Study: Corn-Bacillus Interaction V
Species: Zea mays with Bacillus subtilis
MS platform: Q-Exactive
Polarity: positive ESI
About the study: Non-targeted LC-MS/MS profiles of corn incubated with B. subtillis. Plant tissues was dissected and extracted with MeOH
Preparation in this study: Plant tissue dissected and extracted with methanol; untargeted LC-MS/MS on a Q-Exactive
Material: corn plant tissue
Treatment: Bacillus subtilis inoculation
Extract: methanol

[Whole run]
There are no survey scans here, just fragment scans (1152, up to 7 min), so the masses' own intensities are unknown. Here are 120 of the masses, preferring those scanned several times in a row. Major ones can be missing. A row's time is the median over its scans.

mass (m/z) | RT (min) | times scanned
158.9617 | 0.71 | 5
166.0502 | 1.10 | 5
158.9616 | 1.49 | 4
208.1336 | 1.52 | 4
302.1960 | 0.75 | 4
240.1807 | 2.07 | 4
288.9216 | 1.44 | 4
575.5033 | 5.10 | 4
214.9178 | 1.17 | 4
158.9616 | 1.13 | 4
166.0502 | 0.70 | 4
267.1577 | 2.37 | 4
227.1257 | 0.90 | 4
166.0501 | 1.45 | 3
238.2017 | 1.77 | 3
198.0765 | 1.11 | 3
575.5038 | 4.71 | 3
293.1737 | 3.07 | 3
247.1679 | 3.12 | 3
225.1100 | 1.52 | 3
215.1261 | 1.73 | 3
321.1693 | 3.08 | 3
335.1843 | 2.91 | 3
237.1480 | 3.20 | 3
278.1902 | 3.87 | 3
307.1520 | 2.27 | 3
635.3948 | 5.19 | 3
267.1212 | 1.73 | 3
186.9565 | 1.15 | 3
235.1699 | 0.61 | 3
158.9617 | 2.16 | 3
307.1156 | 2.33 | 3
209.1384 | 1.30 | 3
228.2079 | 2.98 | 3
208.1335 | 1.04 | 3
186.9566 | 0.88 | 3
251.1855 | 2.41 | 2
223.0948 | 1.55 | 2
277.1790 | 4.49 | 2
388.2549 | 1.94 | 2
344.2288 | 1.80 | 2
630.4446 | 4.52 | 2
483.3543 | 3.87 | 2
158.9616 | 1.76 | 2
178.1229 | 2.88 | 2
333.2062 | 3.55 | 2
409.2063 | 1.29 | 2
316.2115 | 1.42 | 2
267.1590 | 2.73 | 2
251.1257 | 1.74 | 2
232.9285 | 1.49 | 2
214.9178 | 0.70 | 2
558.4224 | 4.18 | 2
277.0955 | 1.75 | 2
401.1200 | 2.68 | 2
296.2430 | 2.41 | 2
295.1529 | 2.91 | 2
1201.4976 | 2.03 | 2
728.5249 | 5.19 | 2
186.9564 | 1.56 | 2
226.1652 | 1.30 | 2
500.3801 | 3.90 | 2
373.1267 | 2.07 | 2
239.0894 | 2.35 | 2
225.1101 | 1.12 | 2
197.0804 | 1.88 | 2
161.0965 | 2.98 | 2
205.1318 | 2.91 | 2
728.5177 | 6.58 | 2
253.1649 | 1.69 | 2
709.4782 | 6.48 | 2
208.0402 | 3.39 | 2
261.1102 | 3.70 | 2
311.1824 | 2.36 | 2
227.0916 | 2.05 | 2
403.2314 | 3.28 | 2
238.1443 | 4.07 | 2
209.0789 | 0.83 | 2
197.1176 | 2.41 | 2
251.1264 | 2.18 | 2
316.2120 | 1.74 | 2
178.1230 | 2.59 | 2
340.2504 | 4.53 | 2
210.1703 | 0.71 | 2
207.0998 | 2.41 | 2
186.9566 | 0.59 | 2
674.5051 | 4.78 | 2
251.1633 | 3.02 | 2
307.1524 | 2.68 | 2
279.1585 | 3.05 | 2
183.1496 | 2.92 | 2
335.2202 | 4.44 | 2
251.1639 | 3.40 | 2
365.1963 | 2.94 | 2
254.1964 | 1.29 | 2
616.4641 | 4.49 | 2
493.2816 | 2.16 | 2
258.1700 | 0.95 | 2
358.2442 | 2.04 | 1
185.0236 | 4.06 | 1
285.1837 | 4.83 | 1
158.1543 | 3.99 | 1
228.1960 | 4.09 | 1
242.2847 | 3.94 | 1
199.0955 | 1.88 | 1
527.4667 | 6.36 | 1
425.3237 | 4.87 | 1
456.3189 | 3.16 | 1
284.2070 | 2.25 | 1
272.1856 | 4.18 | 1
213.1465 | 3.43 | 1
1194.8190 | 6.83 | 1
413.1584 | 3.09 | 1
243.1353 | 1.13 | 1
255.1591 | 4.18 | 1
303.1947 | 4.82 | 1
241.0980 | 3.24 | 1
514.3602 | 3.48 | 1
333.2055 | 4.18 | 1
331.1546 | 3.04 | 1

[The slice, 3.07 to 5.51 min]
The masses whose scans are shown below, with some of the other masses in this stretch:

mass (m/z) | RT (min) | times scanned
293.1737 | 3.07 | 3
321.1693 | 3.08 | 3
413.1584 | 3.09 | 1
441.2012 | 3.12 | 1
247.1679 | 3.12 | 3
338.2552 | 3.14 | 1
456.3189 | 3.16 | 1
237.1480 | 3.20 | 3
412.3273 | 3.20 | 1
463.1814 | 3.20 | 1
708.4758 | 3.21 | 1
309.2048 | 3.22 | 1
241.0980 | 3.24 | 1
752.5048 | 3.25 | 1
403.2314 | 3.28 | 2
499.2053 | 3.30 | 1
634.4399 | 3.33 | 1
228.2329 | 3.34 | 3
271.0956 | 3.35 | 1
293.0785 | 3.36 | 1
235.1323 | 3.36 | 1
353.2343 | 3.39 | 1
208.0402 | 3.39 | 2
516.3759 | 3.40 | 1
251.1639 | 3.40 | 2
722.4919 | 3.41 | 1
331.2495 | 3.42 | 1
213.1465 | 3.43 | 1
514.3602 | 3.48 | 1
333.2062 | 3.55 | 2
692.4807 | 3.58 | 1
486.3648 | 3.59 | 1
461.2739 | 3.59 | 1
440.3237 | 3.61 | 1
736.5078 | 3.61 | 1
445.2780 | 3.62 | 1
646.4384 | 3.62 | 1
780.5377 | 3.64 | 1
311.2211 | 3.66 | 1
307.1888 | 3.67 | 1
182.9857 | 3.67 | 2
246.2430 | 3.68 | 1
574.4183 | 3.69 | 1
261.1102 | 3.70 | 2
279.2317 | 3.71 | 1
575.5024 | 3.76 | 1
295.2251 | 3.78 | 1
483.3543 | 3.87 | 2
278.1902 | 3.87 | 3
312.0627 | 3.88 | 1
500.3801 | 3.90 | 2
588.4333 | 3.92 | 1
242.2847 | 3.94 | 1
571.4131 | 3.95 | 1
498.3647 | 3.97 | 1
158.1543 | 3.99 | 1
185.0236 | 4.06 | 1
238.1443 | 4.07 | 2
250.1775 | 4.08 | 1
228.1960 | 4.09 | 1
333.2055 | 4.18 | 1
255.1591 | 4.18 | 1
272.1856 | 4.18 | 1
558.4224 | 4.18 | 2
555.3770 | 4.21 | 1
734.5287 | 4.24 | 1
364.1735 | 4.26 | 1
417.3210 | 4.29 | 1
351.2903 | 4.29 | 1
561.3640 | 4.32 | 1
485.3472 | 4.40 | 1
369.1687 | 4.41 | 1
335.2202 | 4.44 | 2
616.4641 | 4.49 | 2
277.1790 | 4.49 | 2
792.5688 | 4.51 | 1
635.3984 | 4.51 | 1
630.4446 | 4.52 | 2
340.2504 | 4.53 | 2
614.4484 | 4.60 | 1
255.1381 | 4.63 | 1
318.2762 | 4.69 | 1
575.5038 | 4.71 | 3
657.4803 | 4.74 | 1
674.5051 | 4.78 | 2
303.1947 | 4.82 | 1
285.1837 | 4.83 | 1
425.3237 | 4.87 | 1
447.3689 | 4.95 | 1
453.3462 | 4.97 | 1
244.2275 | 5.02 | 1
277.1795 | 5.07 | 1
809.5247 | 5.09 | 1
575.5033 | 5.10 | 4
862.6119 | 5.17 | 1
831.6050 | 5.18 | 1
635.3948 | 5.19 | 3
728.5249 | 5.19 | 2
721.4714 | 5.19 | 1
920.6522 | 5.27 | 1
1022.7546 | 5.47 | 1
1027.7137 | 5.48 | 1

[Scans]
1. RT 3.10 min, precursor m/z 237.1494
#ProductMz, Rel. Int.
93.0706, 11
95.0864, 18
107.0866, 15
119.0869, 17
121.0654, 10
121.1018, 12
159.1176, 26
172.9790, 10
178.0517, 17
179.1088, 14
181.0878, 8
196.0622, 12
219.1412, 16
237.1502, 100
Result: Neutral losses: C4H8 to 181.0878. Small ions: 159.1176 C12H15+, 121.1018 C9H13+, 121.0654 C8H9O+, 93.0706 C7H9+. No confident formula. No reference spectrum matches.

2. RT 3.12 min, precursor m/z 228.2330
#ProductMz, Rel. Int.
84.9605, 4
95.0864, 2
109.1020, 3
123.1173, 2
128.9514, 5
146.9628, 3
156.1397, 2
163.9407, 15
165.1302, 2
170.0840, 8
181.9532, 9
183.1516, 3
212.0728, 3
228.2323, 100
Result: Reads as inorganic or metal-containing ion. (p = 0.80)

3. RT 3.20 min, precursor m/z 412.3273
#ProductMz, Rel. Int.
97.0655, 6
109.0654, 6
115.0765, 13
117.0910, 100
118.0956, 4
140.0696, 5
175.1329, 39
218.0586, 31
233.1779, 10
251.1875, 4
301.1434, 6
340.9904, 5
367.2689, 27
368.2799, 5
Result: Ion formula probably C20H46NO7+. (p = 0.59).
Possible structures for C20H42O7 [M+NH4]+ (probability):
32% CCOCC(C)OCC(C)OCC(C)OCC(C)OCC(C)OCC(C)O
15% CCOC(C)COC(C)COC(C)COC(C)COC(C)COC(C)CO
53% not listed
Peak assignments:
97.0655 C6H9O+
109.0654 C7H9O+
117.0910 C6H13O2+
175.1329 C9H19O3+
367.2689 C18H39O7+

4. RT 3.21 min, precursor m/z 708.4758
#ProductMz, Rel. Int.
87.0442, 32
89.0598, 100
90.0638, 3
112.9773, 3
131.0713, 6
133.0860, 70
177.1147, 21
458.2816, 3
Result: Ion formula probably C32H70NO15+. (p = 0.88). Class: Organooxygen compounds.
Peak assignments:
87.0442 C4H7O2+
89.0598 C4H9O2+
133.0860 C6H13O3+
177.1147 C11H15NO+•

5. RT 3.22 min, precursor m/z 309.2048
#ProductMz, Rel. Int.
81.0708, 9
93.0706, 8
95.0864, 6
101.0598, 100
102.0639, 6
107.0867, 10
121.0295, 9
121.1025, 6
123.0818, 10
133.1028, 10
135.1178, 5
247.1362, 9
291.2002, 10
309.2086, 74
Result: Small ions: 101.0598 C5H9O2+, 93.0706 C7H9+. No confident formula. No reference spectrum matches.

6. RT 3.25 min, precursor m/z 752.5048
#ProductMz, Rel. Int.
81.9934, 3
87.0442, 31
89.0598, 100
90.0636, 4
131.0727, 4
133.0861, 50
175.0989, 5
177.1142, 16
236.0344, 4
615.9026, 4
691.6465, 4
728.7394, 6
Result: Ion C34H74NO16+, likely [M+NH4]+ of C34H70O16; structure open. (p = 0.81). Class: Organooxygen compounds.
Peak assignments:
87.0442 C4H7O2+
89.0598 C4H9O2+
133.0861 C6H13O3+
177.1142 C11H15NO+•

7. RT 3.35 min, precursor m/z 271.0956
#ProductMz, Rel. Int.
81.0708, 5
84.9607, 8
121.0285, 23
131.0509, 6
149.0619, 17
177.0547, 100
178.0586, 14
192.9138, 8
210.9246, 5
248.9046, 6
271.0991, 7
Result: Candidate ion formulas, none certain: C16H15O4+, score 0.13. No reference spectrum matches.

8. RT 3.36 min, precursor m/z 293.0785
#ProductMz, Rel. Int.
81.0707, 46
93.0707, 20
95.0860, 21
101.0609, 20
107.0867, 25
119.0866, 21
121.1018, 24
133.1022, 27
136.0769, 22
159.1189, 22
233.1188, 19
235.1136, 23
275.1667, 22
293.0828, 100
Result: Tentatively Alpinetin, COc1cc(O)cc2c1C(=O)CC(c1ccccc1)O2 or a related isomer (C16H14O4, [M+Na]+).

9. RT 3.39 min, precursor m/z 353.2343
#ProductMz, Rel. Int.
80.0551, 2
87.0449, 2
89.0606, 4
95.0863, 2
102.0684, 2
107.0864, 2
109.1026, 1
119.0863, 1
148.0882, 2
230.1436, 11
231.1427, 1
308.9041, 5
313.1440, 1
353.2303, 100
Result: Ion formula probably C20H33O5+. A better scan would help confirm this.

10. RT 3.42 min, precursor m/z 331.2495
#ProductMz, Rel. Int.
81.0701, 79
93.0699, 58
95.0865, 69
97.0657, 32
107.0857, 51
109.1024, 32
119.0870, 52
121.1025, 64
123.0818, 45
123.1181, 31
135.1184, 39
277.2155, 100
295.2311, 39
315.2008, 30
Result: Small ions: 107.0857 C8H11+, 93.0699 C7H9+, 81.0701 C6H9+. No confident formula. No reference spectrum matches.

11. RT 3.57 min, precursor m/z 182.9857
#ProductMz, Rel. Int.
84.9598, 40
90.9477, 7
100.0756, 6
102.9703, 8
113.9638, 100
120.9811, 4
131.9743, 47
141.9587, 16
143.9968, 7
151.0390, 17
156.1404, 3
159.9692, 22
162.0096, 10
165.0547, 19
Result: Reads as inorganic or metal-containing ion. (p = 0.80)

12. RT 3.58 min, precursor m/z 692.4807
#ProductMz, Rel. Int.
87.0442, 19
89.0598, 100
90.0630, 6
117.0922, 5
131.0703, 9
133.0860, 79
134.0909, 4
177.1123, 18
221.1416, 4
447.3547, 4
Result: Ion formula probably C32H70NO14+. (p = 0.67). Class: Organooxygen compounds.
Possible structures for C32H66O14 [M+NH4]+ (probability):
10% CC(CO)OCC(C)OCC(C)OCC(C)OCC(C)OCC(C)OCCOCCOCCOCCOCCOCCOCCO (in silico)
90% not listed
Peak assignments:
87.0442 C4H7O2+
89.0598 C4H9O2+
131.0703 C6H11O3+
133.0860 C6H13O3+
177.1123 C8H17O4+

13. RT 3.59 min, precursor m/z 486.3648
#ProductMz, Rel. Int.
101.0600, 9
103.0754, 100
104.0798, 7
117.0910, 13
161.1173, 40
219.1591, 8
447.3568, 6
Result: Ion C23H52NO9+, likely [M+NH4]+ of C23H48O9; structure open. A better scan would help confirm this. (p = 0.92).
Peak assignments:
101.0600 C5H9O2+
103.0754 C5H11O2+
117.0910 C6H13O2+
161.1173 C8H17O3+
219.1591 C11H23O4+

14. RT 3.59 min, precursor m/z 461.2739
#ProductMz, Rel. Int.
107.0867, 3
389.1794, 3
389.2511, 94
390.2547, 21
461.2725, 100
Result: Ion C21H42NaO9+, likely [M+Na]+ of C21H42O9; structure open. (p = 0.78).
Possible structures for C21H42O9 [M+Na]+ (probability):
24% CC(O)COC(C)COC(C)COC(C)COC(C)COC(C)COCCC(=O)O
11% CC(O)COC(C)COC(C)COC(C)COC(C)COC(C)COC(C)C(=O)O (in silico)
65% not listed
Peak assignments:
389.2511 C18H38NaO7+
461.2725 C21H42NaO9+ precursor

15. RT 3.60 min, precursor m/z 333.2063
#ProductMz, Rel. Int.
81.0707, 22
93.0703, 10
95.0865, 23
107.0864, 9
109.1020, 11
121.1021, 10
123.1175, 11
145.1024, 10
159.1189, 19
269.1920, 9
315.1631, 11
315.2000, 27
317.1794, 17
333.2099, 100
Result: Small ions: 123.1175 C9H15+, 109.1020 C8H13+, 93.0703 C7H9+. No confident formula. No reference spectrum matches.

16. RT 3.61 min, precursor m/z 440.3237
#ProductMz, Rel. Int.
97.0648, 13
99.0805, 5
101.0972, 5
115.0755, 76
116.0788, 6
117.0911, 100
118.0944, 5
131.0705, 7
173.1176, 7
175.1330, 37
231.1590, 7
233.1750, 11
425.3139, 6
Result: Ion C21H46NO8+, likely [M+NH4]+ of C21H42O8; structure open. A better scan would help confirm this. (p = 0.83).
Possible structures for C21H42O8 [M+NH4]+ (probability):
10% CC(O)COC(C)COC(C)COC(C)COC(C)COC(C)COCC1CO1 (in silico)
90% not listed
Peak assignments:
97.0648 C6H9O+
99.0805 C6H11O+
115.0755 C6H11O2+
117.0911 C6H13O2+
131.0705 C6H11O3+
173.1176 C9H17O3+
175.1330 C9H19O3+
231.1590 C12H23O4+
233.1750 C12H25O4+

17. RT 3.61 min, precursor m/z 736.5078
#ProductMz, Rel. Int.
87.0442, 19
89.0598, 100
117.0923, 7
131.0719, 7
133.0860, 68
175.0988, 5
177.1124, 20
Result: Ion C34H74NO15+, likely [M+NH4]+ of C34H70O15; structure open. A better scan would help confirm this. (p = 0.80).
Possible structures for C34H70O15 [M+NH4]+ (probability):
13% CCCCCCOCCOCCOCCOCCOCCOCCOCCOCCOCCOCCOCCOCCOCCOCCO (in silico)
87% not listed
Peak assignments:
87.0442 C4H7O2+
89.0598 C4H9O2+
133.0860 C6H13O3+
177.1124 C8H17O4+

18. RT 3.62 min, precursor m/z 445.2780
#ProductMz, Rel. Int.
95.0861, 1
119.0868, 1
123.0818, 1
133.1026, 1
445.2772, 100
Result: Appears at about the same time as scan 16, and the two masses fit one molecule, C21H42O8, as [M+NH4]+ there and [M+Na]+ here. That would make the ion C21H42NaO8+.

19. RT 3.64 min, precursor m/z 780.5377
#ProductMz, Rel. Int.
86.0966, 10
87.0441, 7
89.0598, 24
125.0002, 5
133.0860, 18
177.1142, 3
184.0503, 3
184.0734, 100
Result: Small ions: 133.0860 C6H13O3+, 89.0598 C4H9O2+, 87.0441 C4H7O2+, 86.0966 C5H12N+. Possible markers: 133.0860 (polyethylene glycol unit), 89.0598 (polyethylene glycol unit). No confident formula. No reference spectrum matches.

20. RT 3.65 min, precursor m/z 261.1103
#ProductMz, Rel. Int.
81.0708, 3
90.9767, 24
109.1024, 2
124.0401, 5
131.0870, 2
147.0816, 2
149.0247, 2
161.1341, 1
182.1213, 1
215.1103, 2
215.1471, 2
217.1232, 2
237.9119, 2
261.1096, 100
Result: Ion formula probably C13H18NaO4+. A better scan would help confirm this.

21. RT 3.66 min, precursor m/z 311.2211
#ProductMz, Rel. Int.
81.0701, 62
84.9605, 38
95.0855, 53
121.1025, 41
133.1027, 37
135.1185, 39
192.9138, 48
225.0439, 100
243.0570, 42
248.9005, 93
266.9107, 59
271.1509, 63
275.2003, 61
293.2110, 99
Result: The ion is C18H31O4+. A better scan would help confirm this.

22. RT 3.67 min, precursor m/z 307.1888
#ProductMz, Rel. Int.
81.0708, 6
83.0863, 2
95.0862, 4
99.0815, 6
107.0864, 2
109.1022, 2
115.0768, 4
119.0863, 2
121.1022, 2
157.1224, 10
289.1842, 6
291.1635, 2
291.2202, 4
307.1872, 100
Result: Ion formula probably C16H28NaO4+. A better scan would help confirm this.

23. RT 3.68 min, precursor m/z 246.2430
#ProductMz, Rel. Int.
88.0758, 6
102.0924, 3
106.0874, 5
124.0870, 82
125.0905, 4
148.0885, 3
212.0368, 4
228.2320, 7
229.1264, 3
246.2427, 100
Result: The ion is C14H32NO2+.

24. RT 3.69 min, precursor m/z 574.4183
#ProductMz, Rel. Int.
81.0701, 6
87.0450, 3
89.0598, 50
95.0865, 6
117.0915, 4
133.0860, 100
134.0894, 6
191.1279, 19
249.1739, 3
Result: Ion C27H60NO11+, likely [M+NH4]+ of C27H56O11; structure open. (p = 0.89). Class: Organooxygen compounds.
Possible structures for C27H56O11 [M+NH4]+ (probability):
14% CC(CO)OCC(C)OCC(C)OCC(C)OCC(C)OCC(C)OCC(C)OCCOCCOCCO (in silico)
86% not listed
Peak assignments:
81.0701 C6H9+
89.0598 C4H9O2+
95.0865 C7H11+
117.0915 C6H13O2+
133.0860 C6H13O3+
191.1279 C9H19O4+

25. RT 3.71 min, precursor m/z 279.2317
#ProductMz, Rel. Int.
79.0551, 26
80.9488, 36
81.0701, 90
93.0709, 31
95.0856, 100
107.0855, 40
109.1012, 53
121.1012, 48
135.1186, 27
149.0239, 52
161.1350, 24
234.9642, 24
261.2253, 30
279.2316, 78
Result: The ion is C18H31O2+. A better scan would help confirm this. (p = 0.98).
Peak assignments:
79.0551 C6H7+
81.0701 C6H9+
95.0856 C7H11+
107.0855 C8H11+
109.1012 C8H13+
121.1012 C9H13+
279.2316 C18H31O2+ precursor

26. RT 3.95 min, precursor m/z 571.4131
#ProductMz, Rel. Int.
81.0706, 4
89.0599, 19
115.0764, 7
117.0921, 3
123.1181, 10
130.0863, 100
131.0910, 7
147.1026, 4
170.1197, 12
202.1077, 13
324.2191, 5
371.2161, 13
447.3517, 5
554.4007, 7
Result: Small ions: 130.0863 C6H12NO2+, 89.0599 C4H9O2+. Possible markers: 89.0599 (polyethylene glycol unit). No confident formula. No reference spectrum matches.

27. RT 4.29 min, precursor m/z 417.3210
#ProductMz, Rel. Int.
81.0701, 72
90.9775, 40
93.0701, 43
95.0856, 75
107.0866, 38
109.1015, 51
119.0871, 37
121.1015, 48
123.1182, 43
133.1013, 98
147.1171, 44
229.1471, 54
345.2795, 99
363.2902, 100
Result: Ion formula probably C23H45O6+.

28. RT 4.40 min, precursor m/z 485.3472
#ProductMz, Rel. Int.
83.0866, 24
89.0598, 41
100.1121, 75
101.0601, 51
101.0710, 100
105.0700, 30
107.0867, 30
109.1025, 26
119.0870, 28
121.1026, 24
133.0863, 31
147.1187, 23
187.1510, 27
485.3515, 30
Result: Ion formula probably C27H49O7+. Much of the strong signal is not assigned to this ion.

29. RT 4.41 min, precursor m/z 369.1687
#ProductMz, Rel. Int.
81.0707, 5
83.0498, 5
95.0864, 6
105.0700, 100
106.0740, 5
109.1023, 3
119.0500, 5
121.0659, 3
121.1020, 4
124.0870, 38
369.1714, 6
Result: Small ions: 124.0870 C6H10N3+, 105.0700 C8H9+, 83.0498 C5H7O+, 81.0707 C6H9+. No confident formula. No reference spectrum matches.

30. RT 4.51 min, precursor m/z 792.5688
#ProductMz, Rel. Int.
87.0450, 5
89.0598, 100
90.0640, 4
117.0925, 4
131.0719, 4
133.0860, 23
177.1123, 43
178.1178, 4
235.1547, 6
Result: Small ions: 133.0860 C6H13O3+, 89.0598 C4H9O2+. Possible markers: 133.0860 (polyethylene glycol unit), 89.0598 (polyethylene glycol unit). No confident formula. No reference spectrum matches.

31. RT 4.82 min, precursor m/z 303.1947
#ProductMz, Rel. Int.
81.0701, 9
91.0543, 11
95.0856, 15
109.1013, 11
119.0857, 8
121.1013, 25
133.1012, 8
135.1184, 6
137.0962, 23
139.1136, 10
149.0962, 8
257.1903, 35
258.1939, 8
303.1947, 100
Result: Ion C19H27O3+, likely [M+H]+ of C19H26O3; structure open. (p = 0.79). Class: Prenol lipids.
Possible structures for C19H26O3 [M+H]+ (probability):
13% CC1(C(=O)O)CCCC2(C)C3=CCC4CC3(CCC12)CC4=O
10% CC12CCCC3(COC1=O)C1CCC4CC1(CCC23)CC4=O
5% CC12CCCC3(OC1=O)C2CCC12CC(=O)C(CCC13C)C2
72% not listed
Peak assignments:
81.0701 C6H9+
91.0543 C7H7+
95.0856 C7H11+
109.1013 C8H13+
119.0857 C9H11+
121.1013 C9H13+
133.1012 C10H13+
137.0962 C9H13O+
149.0962 C10H13O+
257.1903 C18H25O+
303.1947 C19H27O3+ precursor

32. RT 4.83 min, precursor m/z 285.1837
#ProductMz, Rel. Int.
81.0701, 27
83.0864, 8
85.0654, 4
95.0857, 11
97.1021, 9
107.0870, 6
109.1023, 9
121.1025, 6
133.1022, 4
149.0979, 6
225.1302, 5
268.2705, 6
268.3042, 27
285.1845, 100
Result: Comes out with scan 31, and together they fit one molecule, C19H26O3, as [M+H]+ there and [M+H-H2O]+ here. That would make the ion C19H25O2+.

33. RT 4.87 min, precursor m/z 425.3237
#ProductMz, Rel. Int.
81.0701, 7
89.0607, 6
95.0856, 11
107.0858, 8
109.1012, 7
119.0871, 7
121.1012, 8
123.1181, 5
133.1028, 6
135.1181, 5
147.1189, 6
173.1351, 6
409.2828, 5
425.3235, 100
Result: Ion formula probably C23H46NaO5+. A better scan would help confirm this.

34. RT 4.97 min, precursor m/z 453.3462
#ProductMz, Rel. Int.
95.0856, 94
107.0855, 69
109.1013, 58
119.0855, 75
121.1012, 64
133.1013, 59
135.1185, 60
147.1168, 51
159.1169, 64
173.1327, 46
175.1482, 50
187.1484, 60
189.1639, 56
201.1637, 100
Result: Small ions: 173.1327 C13H17+, 159.1169 C12H15+, 147.1168 C11H15+, 133.1013 C10H13+, 121.1012 C9H13+, 119.0855 C9H11+, 109.1013 C8H13+, 107.0855 C8H11+, 95.0856 C7H11+. No confident formula. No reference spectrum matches.

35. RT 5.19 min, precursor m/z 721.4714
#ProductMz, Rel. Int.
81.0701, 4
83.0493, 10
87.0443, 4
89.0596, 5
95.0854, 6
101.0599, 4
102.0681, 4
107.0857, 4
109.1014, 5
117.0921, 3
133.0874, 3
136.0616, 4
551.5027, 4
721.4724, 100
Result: Small ions: 109.1014 C8H13+, 107.0857 C8H11+, 101.0599 C5H9O2+, 95.0854 C7H11+, 89.0596 C4H9O2+, 87.0443 C4H7O2+, 83.0493 C5H7O+, 81.0701 C6H9+. Possible markers: 89.0596 (polyethylene glycol unit). No confident formula. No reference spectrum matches.

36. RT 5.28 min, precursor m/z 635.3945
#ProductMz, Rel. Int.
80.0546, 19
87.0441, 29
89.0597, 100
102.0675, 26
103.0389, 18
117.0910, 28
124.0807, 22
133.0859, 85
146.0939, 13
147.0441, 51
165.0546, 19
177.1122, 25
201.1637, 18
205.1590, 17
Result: Ion C39H55O7+, likely [M+H]+ of C39H54O7; structure open. A better scan would help confirm this. (p = 0.85).
Peak assignments:
87.0441 C4H7O2+
103.0389 C4H7O3+
117.0910 C6H13O2+
147.0441 C9H7O2+
165.0546 C9H9O3+
201.1637 C15H21+
205.1590 C14H21O+

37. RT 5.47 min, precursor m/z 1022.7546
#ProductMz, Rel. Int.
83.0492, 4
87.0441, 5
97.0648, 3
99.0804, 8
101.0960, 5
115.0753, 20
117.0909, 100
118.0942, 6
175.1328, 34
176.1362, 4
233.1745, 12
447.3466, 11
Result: Tentatively CC(O)COC(C)COC(C)COC(C)COC(C)COC(C)COC(C)COC(C)COC(C)COC(C)COC(C)COC(C)COC(C)COC(C)COC(C)COC(C)COC(C)CO (C51H104O18, [M+NH4]+). (p = 0.60).
Possible structures for C51H104O18 [M+NH4]+ (probability):
60% CC(O)COC(C)COC(C)COC(C)COC(C)COC(C)COC(C)COC(C)COC(C)COC(C)COC(C)COC(C)COC(C)COC(C)COC(C)COC(C)COC(C)CO
40% not listed
Peak assignments:
83.0492 C5H7O+
87.0441 C4H7O2+
99.0804 C6H11O+
101.0960 C6H13O+
115.0753 C6H11O2+
117.0909 C6H13O2+
175.1328 C9H19O3+
233.1745 C12H25O4+
447.3466 C28H47O4+

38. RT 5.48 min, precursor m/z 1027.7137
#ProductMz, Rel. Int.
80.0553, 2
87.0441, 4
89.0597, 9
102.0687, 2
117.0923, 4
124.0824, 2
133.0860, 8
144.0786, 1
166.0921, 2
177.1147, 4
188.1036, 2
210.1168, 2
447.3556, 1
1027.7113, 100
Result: Appears at about the same time as scan 37, and the two masses fit one molecule, C51H104O18, as [M+NH4]+ there and [M+Na]+ here. Tentatively CC(O)COC(C)COC(C)COC(C)COC(C)COC(C)COC(C)COC(C)COC(C)COC(C)COC(C)COC(C)COC(C)COC(C)COC(C)COC(C)COC(C)CO (C51H104O18, [M+Na]+). This ion alone may not settle the call. (p = 0.55).
Peak assignments:
87.0441 C4H7O2+
89.0597 C4H9O2+
133.0860 C6H13O3+
1027.7113 C51H104NaO18+ precursor

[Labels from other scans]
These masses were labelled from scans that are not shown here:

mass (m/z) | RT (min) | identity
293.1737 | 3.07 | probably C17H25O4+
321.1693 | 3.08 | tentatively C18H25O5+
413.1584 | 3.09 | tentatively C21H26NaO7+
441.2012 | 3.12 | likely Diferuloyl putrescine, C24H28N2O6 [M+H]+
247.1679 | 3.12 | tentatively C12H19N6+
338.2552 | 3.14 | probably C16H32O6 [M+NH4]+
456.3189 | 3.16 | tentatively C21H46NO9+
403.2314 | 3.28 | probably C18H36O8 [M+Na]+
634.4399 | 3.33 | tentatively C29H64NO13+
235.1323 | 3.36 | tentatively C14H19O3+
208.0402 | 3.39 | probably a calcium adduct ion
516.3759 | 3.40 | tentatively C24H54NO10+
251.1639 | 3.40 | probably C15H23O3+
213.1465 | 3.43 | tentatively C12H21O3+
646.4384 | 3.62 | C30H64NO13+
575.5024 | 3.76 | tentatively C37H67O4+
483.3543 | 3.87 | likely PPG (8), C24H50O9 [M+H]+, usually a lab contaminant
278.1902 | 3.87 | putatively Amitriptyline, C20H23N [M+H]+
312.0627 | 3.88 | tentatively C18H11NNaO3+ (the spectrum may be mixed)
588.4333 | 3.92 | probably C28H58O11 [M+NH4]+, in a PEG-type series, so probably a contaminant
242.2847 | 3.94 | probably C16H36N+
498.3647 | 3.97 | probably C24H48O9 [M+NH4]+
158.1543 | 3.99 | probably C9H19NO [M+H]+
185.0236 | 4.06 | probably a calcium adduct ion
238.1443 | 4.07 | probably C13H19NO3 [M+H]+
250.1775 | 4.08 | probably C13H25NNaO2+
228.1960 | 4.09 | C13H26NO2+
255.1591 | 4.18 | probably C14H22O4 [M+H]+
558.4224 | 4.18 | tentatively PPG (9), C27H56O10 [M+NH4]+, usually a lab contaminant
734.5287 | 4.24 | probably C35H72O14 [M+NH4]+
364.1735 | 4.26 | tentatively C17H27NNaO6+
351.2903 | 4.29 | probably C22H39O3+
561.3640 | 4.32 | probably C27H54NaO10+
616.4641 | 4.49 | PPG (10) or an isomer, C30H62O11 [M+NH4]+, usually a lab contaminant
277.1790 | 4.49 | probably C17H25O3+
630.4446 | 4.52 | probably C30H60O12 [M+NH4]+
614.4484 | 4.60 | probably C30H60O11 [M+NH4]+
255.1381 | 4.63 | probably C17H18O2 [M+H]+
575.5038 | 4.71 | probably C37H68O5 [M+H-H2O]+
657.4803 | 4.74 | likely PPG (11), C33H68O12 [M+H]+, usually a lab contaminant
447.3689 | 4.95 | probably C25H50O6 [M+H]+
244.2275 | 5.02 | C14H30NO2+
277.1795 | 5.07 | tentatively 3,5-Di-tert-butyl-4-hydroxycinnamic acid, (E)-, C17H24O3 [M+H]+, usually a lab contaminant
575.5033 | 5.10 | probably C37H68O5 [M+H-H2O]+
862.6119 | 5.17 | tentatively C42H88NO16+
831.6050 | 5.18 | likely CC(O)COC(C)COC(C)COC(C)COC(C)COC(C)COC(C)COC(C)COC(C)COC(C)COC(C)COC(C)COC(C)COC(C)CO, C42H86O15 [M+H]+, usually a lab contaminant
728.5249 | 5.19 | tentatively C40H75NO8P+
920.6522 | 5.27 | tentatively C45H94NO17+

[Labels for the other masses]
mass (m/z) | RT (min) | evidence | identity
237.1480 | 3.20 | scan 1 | unlabelled
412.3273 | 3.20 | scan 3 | tentatively C20H46NO7+
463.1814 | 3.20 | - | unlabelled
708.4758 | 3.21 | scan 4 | tentatively C32H70NO15+, in a PEG-type series, so probably a contaminant
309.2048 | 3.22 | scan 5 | unlabelled
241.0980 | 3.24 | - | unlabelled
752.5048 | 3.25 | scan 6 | probably C34H70O16 [M+NH4]+, in a PEG-type series, so probably a contaminant
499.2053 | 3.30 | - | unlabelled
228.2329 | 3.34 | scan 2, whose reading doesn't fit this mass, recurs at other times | unlabelled (perhaps background, or a peak's tail)
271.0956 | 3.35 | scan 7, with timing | probably [M+H]+ of the molecule that gives 293.0785 (tentatively Alpinetin or an isomer)
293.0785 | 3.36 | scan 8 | tentatively Alpinetin or an isomer, C16H14O4 [M+Na]+
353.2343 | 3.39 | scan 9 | tentatively C20H33O5+
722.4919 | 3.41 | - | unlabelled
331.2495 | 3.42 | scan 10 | unlabelled
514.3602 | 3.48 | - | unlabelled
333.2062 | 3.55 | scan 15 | unlabelled
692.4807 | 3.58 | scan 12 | tentatively C32H70NO14+
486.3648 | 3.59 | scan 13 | probably C23H48O9 [M+NH4]+, in a PEG-type series, so probably a contaminant
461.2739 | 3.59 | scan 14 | probably C21H42O9 [M+Na]+
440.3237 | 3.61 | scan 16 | probably C21H42O8 [M+NH4]+
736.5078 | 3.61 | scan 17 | probably C34H70O15 [M+NH4]+
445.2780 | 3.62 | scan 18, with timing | probably [M+Na]+ of the molecule that gives 440.3237 (C21H42O8)
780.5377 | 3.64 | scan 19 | unlabelled
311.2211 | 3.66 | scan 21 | probably C18H31O4+
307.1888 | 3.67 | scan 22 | tentatively C16H28NaO4+
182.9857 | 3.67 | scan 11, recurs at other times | probably an inorganic or metal-containing ion (perhaps background, or a peak's tail)
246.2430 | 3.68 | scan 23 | probably C14H32NO2+
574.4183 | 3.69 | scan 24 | probably C27H56O11 [M+NH4]+, in a PEG-type series, so probably a contaminant
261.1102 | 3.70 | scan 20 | tentatively C13H18NaO4+
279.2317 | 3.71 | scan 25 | probably C18H31O2+
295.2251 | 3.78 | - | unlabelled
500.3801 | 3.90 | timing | probably [M+NH4]+ of the molecule that gives 483.3543 (likely PPG (8)), usually a lab contaminant
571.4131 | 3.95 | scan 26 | unlabelled
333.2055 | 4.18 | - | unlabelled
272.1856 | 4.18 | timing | probably [M+NH4]+ of the molecule that gives 255.1591 (C14H22O4)
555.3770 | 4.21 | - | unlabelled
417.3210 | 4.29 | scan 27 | tentatively C23H45O6+
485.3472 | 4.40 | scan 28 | tentatively C27H49O7+ (the spectrum may be mixed)
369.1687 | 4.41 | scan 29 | unlabelled
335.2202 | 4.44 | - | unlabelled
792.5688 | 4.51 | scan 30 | unlabelled
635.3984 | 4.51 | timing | probably [M+Na]+ of the molecule that gives 630.4446 (C30H60O12)
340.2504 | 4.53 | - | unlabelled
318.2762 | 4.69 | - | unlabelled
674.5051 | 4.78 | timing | probably [M+NH4]+ of the molecule that gives 657.4803 (likely PPG (11)), usually a lab contaminant
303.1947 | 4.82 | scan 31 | probably C19H26O3 [M+H]+
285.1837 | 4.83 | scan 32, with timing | probably [M+H-H2O]+ of the molecule that gives 303.1947 (C19H26O3)
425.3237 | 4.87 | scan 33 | tentatively C23H46NaO5+
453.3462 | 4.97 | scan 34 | unlabelled
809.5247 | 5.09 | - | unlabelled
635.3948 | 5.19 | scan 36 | probably C39H54O7 [M+H]+
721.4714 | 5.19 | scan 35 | unlabelled
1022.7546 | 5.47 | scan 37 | tentatively CC(O)COC(C)COC(C)COC(C)COC(C)COC(C)COC(C)COC(C)COC(C)COC(C)COC(C)COC(C)COC(C)COC(C)COC(C)COC(C)COC(C)CO, C51H104O18 [M+NH4]+, usually a lab contaminant
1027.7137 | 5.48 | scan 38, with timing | probably [M+Na]+ of the molecule that gives 1022.7546 (C51H104O18), usually a lab contaminant

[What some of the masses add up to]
- At 3.36 min, 2 masses probably come from one molecule, tentatively Alpinetin or an isomer (C16H14O4): 293.0785 [M+Na]+ and 271.0956 [M+H]+.
- At 3.61 min, 2 masses probably come from one molecule, C21H42O8: 440.3237 [M+NH4]+ and 445.2780 [M+Na]+.
- At 3.87 min, 2 masses probably come from one molecule, likely PPG (8) (C24H50O9), usually a lab contaminant: 483.3543 [M+H]+ and 500.3801 [M+NH4]+.
- At 4.18 min, 2 masses probably come from one molecule, C14H22O4: 255.1591 [M+H]+ and 272.1856 [M+NH4]+.
- At 4.52 min, 2 masses probably come from one molecule, C30H60O12: 630.4446 [M+NH4]+ and 635.3984 [M+Na]+.
- At 4.74 min, 2 masses probably come from one molecule, likely PPG (11) (C33H68O12), usually a lab contaminant: 657.4803 [M+H]+ and 674.5051 [M+NH4]+.
- At 4.82 min, 2 masses probably come from one molecule, C19H26O3: 303.1947 [M+H]+ and 285.1837 [M+H-H2O]+.
- At 5.47 min, 2 masses probably come from one molecule, tentatively CC(O)COC(C)COC(C)COC(C)COC(C)COC(C)COC(C)COC(C)COC(C)COC(C)COC(C)COC(C)COC(C)COC(C)COC(C)COC(C)COC(C)CO (C51H104O18), usually a lab contaminant: 1022.7546 [M+NH4]+ and 1027.7137 [M+Na]+.